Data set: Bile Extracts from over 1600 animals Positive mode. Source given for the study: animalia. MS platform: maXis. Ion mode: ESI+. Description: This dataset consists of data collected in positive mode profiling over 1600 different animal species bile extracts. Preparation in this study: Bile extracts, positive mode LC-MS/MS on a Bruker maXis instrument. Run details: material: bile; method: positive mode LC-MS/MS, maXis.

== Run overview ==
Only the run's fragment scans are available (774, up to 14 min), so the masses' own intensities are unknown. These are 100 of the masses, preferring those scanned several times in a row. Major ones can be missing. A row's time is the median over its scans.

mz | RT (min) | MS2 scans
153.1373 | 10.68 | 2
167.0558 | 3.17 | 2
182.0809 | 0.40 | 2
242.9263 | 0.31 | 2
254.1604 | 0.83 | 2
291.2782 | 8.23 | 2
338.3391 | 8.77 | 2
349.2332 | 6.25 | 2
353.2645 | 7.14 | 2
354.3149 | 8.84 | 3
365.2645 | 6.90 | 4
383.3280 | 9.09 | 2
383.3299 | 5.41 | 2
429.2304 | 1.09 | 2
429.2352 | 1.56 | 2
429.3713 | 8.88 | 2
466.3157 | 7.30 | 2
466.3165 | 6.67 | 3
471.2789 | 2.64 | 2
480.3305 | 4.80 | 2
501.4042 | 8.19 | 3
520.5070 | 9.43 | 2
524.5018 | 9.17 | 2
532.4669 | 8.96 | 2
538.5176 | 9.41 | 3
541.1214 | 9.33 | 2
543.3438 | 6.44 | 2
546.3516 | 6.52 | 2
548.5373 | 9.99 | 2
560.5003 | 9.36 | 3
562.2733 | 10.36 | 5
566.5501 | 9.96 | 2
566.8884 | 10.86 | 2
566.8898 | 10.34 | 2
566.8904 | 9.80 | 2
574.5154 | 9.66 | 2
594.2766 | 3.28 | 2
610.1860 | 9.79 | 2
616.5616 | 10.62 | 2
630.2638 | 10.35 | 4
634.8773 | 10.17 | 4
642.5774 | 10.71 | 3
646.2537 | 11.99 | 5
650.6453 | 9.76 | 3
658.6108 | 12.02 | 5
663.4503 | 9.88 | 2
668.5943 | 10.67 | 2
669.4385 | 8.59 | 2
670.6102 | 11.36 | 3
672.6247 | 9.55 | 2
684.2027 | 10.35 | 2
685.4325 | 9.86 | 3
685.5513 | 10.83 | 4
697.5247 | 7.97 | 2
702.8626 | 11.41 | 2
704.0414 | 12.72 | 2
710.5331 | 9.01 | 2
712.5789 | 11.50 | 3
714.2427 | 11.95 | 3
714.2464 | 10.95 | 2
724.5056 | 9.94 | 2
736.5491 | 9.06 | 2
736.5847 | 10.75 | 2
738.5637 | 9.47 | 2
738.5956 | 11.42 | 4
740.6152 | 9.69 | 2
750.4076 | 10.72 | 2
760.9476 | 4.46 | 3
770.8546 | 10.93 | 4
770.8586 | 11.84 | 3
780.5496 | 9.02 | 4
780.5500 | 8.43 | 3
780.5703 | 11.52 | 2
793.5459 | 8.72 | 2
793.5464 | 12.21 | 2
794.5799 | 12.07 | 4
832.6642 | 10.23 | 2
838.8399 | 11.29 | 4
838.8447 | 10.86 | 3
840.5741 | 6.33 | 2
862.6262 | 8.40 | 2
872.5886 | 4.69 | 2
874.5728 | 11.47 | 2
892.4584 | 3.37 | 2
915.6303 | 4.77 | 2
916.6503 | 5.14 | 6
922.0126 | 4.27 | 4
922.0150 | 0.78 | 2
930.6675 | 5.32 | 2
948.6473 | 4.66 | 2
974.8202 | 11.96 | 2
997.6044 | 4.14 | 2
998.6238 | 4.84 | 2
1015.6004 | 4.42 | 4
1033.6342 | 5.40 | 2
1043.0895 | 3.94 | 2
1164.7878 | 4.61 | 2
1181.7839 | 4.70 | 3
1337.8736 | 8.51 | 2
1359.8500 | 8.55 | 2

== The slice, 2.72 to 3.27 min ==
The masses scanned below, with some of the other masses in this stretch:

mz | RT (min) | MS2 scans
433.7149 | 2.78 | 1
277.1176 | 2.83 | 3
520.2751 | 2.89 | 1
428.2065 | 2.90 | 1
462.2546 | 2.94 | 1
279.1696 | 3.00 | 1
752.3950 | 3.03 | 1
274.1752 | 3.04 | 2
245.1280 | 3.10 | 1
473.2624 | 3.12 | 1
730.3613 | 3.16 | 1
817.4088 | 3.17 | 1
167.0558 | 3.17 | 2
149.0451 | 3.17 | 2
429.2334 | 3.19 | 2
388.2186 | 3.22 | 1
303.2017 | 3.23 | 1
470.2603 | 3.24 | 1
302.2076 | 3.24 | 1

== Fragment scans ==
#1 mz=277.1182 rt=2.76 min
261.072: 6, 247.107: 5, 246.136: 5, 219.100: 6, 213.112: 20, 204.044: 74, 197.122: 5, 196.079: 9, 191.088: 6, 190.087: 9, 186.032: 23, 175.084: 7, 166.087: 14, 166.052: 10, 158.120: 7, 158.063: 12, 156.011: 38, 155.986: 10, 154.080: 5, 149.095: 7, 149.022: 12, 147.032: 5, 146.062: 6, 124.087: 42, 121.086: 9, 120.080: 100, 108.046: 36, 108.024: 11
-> Best ion formula, uncertain: C14H17N2O4+. A better scan would help confirm this.

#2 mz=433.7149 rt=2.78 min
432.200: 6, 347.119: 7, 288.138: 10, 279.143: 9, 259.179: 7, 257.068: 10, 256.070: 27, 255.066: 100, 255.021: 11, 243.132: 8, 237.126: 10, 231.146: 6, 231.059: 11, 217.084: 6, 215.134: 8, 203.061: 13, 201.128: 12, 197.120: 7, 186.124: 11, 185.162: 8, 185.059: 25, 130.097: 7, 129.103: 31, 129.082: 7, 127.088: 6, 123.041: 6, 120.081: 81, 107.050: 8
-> Fragments with one fitting formula: 120.081 C8H10N+, 107.050 C7H7O+.

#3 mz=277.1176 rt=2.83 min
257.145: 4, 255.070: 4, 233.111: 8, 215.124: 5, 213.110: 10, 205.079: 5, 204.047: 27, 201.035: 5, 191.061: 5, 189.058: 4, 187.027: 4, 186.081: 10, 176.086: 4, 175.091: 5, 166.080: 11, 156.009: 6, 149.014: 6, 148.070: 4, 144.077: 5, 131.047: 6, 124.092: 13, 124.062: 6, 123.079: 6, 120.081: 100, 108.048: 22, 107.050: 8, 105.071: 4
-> C14H17N2O4+; most likely C14H16N2O4 as [M+H]+. No structure assigned. Estimated probability 0.84. Likely class: Carboxylic acids and derivatives.
Fragment ions:
  191.061: C13H7N2+
  120.081: C8H10N+
  107.050: C7H7O+

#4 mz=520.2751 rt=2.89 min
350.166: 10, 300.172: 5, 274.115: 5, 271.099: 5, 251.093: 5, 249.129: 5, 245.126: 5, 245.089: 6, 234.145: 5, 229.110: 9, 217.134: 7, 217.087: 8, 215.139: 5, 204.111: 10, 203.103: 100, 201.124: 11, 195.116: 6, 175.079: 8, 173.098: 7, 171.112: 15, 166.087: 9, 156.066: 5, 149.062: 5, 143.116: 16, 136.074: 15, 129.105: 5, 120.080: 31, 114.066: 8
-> C25H38N5O7+; most likely C25H37N5O7 as [M+H]+. No structure assigned. Estimated probability 0.90. Likely class: Polypeptides. A better scan would help confirm this.
Fragment ions:
  350.166: C12H24N5O7+
  274.115: C9H16N5O5+
  245.089: C8H13N4O5+
  234.145: C9H20N3O4+
  217.134: C13H17N2O+
  217.087: C13H13O3+
  215.139: C10H19N2O3+
  203.103: C8H15N2O4+
  201.124: C9H17N2O3+
  195.116: C15H15+
  171.112: C8H15N2O2+
  166.087: C9H12NO2+
  156.066: C7H10NO3+
  120.080: C8H10N+
  114.066: C4H8N3O+

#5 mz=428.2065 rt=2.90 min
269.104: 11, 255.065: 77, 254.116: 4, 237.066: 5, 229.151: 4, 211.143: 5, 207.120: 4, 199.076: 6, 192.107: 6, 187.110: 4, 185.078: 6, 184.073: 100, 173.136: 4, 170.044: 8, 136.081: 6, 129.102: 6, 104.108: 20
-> Tentatively the lipid LPC 9:1;O2 (C17H34NO9P, [M+H]+). A better scan would help confirm this. Estimated probability 0.64.
Fragment ions:
  255.065: C8H16O7P+
  254.116: C9H21NO5P+
  199.076: C13H11O2+
  184.073: C5H15NO4P+
  170.044: C7H8NO4+
  104.108: C5H14NO+

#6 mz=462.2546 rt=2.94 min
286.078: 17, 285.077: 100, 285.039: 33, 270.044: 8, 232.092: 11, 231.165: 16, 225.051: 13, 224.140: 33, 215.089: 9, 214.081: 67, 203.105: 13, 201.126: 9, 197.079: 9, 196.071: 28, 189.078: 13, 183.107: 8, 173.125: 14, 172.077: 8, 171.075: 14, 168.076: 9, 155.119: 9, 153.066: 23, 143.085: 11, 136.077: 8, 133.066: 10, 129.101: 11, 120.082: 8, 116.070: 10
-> Fragments with one fitting formula: 155.119 C8H15N2O+, 143.085 C11H11+, 120.082 C8H10N+, 116.070 C5H10NO2+.

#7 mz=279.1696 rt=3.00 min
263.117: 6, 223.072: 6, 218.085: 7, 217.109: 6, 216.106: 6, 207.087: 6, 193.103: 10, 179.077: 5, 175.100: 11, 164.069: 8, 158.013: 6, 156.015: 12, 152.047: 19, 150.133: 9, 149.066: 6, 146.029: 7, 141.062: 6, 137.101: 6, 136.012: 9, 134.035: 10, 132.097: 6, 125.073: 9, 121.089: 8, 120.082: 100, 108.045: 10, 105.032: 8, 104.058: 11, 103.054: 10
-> C15H23N2O3+; most likely C15H22N2O3 as [M+H]+. No structure assigned. Estimated probability 0.79. Likely class: Carboxylic acids and derivatives.
Fragment ions:
  120.082: C8H10N+
  108.045: C6H6NO+
  105.032: C7H5O+
  103.054: C8H7+
Candidates for C15H22N2O3 [M+H]+, with the chance of each:
  H-Phe-Leu-OH, CC(C)CC(NC(=O)C(N)Cc1ccccc1)C(=O)O (0.12)
  Phenylalanylisoleucine, CCC(C)C(NC(=O)C(N)Cc1ccccc1)C(=O)O (0.04)
  none of these (0.84)

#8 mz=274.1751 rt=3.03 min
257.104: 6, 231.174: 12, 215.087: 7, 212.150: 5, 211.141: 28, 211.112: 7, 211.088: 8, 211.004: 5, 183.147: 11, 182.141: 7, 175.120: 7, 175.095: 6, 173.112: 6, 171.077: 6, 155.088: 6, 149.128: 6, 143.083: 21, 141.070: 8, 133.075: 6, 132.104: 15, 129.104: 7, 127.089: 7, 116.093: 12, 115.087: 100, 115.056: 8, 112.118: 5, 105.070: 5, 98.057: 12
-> Best ion formula, uncertain: C12H24N3O4+. Estimated probability 0.52. Likely class: Carboxylic acids and derivatives.
Fragment ions:
  171.077: C7H11N2O3+
  149.128: C6H17N2O2+
  141.070: C11H9+
  133.075: C8H9N2+
  115.087: C5H11N2O+
  105.070: C8H9+
Candidates for C12H23N3O4 [M+H]+, with the chance of each:
  Ala-Ala-Leu, CC(C)CC(NC(=O)C(C)NC(=O)C(C)N)C(=O)O (0.15)
  Ala-Ala-Ile, CCC(C)C(NC(=O)C(C)NC(=O)C(C)N)C(=O)O (0.04)
  none of these (0.81)

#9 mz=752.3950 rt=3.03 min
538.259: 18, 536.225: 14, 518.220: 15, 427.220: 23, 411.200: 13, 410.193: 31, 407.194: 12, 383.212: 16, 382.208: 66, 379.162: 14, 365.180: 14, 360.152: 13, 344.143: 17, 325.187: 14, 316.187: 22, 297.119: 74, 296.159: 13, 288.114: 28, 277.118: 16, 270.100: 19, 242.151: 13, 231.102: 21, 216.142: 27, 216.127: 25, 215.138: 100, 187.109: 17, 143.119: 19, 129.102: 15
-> Fragments with one fitting formula: 143.119 C7H15N2O+.

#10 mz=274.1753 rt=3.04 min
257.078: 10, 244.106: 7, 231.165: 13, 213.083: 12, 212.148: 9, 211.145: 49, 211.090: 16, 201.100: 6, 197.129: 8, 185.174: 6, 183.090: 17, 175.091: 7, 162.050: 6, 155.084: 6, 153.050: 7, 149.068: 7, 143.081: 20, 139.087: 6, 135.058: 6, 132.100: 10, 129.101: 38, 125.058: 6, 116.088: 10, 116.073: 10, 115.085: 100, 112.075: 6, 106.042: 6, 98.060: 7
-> Best ion formula, uncertain: C12H24N3O4+. Estimated probability 0.54.
Fragment ions:
  211.145: C11H19N2O2+ (loss of CH5NO2)
  197.129: C10H17N2O2+ (loss of C2H7NO2)
  162.050: C4H8N3O4+
  143.081: C6H11N2O2+
  139.087: C7H11N2O+
  129.101: C6H13N2O+
  115.085: C5H11N2O+
  112.075: C6H10NO+
  98.060: C5H8NO+

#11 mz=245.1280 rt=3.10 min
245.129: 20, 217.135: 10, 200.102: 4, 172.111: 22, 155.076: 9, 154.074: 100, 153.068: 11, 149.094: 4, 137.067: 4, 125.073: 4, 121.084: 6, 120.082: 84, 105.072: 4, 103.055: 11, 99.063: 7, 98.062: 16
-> [M+H]+ of C14H16N2O2; probably cyclo(L-Phe-D-Pro), O=C1NC(Cc2ccccc2)C(=O)N2CCCC12 or a near isomer. Estimated probability 0.75. Likely class: Carboxylic acids and derivatives. A better scan would help confirm this.
Fragment ions:
  245.129: C14H17N2O2+ (precursor)
  217.135: C13H17N2O+ (loss of CO)
  172.111: C12H14N+ (loss of C2H3NO2)
  120.082: C8H10N+
  103.055: C8H7+

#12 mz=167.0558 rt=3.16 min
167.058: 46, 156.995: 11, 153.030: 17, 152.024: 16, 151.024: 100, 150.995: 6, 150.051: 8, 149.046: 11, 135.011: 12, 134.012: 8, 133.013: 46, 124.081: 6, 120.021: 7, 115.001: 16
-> Neutral losses: H2O to 149.046.

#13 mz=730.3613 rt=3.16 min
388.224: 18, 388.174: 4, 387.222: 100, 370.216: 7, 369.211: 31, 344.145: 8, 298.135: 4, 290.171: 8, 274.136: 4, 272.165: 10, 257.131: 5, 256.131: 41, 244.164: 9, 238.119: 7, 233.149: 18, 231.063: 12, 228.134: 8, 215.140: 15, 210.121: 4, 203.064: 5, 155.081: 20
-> Best ion formula, uncertain: C31H52N7O13+. Estimated probability 0.56.
Fragment ions:
  274.136: C6H20N5O7+
  272.165: C17H22NO2+
  257.131: C20H17+
  238.119: C11H16N3O3+
  233.149: C10H21N2O4+
  228.134: C10H18N3O3+
  215.140: C10H19N2O3+
  155.081: C7H11N2O2+

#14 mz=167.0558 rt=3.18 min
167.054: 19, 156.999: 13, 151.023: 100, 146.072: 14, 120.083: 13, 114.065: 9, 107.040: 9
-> Formula candidates: C6H15OS2+ 0.13.

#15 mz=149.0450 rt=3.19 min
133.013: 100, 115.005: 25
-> Best ion formula, uncertain: C6H13S2+. A better scan would help confirm this. Estimated probability 0.68.
Fragment ions:
  133.013: C5H9S2+ (loss of CH4)

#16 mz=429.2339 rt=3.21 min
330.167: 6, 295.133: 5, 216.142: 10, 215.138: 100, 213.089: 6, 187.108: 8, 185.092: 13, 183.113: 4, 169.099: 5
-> C19H33N4O7+; most likely C19H32N4O7 as [M+H]+. No structure assigned. Estimated probability 0.96. Likely class: Polypeptides.
Fragment ions:
  330.167: C14H24N3O6+ (loss of C5H9NO)
  215.138: C10H19N2O3+
  187.108: C8H15N2O3+
  185.092: C8H13N2O3+
  183.113: C9H15N2O2+
Candidates for C19H32N4O7 [M+H]+, with the chance of each:
  CC(C)C(N)C(=O)NC(CC(=O)O)C(=O)N1CCCC1C(=O)NC(C(=O)O)C(C)C (in silico) (0.16)
  none of these (0.84)

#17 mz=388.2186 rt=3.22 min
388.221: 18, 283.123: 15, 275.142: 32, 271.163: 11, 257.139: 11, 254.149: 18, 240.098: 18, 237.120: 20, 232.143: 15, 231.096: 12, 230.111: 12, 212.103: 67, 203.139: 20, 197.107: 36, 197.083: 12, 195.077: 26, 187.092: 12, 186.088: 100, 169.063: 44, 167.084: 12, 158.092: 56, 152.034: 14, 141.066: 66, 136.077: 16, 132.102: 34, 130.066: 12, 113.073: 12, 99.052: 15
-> Fragments with one fitting formula: 130.066 C9H8N+.

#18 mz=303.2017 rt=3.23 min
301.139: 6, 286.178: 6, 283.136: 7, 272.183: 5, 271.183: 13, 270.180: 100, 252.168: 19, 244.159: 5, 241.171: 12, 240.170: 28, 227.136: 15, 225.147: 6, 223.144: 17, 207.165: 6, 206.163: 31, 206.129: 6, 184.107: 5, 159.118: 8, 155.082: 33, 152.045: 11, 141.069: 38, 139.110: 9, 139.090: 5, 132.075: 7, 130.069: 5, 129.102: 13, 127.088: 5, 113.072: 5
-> Formula candidates: C13H27N4O4+ 0.70. If right, neutral C13H26N4O4, [M+H]+. If C13H27N4O4+: fragment formulas: 286.178 C13H24N3O4+, 240.170 C12H22N3O2+, 223.144 C12H19N2O2+, 206.129 C11H16N3O+, 184.107 C8H14N3O2+, 155.082 C7H11N2O2+, 152.045 C6H6N3O2+, 141.069 C11H9+, 129.102 C6H13N2O+, 127.088 C6H11N2O+, 113.072 C5H9N2O+.

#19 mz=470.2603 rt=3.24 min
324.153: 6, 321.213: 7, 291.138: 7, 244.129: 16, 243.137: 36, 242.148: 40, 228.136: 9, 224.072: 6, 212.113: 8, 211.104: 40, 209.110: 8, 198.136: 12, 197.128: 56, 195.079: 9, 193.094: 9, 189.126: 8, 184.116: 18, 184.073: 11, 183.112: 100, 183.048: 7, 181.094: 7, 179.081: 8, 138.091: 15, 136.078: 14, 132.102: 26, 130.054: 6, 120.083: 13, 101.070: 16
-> C21H36N5O7+; most likely C21H35N5O7 as [M+H]+. No structure assigned. Estimated probability 0.81.
Fragment ions:
  321.213: C13H29N4O5+
  244.129: C10H18N3O4+
  242.148: C11H20N3O3+
  211.104: C5H15N4O5+
  198.136: C8H16N5O+
  197.128: C10H17N2O2+
  193.094: C5H13N4O4+
  183.112: C9H15N2O2+
  179.081: C9H11N2O2+
  138.091: C8H12NO+
  132.102: C6H14NO2+
  101.070: C4H9N2O+
Candidates for C21H35N5O7 [M+H]+, with the chance of each:
  CC(C)CC(NC(=O)C(CCC(N)=O)NC(=O)C(NC(=O)C1CCC(=O)N1)C(C)C)C(=O)O (in silico) (0.08)
  CCC(C)C(NC(=O)C(CCC(N)=O)NC(=O)C(NC(=O)C1CCC(=O)N1)C(C)C)C(=O)O (in silico) (0.07)
  none of these (0.85)

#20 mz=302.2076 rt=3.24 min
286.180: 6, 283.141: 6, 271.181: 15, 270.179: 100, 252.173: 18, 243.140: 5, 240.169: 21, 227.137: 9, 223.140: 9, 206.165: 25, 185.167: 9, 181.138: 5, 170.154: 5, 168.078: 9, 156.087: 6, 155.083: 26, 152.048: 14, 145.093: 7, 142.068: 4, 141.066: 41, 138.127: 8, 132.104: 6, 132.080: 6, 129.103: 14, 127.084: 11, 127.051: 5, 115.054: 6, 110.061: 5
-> Fragments with one fitting formula: 138.127 C9H16N+, 129.103 C6H13N2O+.

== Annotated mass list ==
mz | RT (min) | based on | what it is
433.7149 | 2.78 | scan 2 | no label
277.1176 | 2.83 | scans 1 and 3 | probably C14H16N2O4 [M+H]+
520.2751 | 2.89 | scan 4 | probably C25H37N5O7 [M+H]+
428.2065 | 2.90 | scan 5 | tentatively LPC 9:1;O2, C17H34NO9P [M+H]+
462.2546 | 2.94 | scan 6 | no label
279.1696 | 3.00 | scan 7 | probably C15H22N2O3 [M+H]+
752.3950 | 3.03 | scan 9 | no label
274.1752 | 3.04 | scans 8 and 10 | tentatively C12H24N3O4+
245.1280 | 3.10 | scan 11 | likely cyclo(L-Phe-D-Pro) or an isomer, C14H16N2O2 [M+H]+
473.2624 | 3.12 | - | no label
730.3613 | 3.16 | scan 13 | tentatively C31H52N7O13+
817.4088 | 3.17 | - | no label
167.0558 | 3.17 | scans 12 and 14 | no label
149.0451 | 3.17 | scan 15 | tentatively C6H13S2+
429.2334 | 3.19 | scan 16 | probably C19H32N4O7 [M+H]+
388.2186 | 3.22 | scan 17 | no label
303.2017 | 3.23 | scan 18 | no label
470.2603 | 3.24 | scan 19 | probably C21H35N5O7 [M+H]+
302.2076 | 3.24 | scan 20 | no label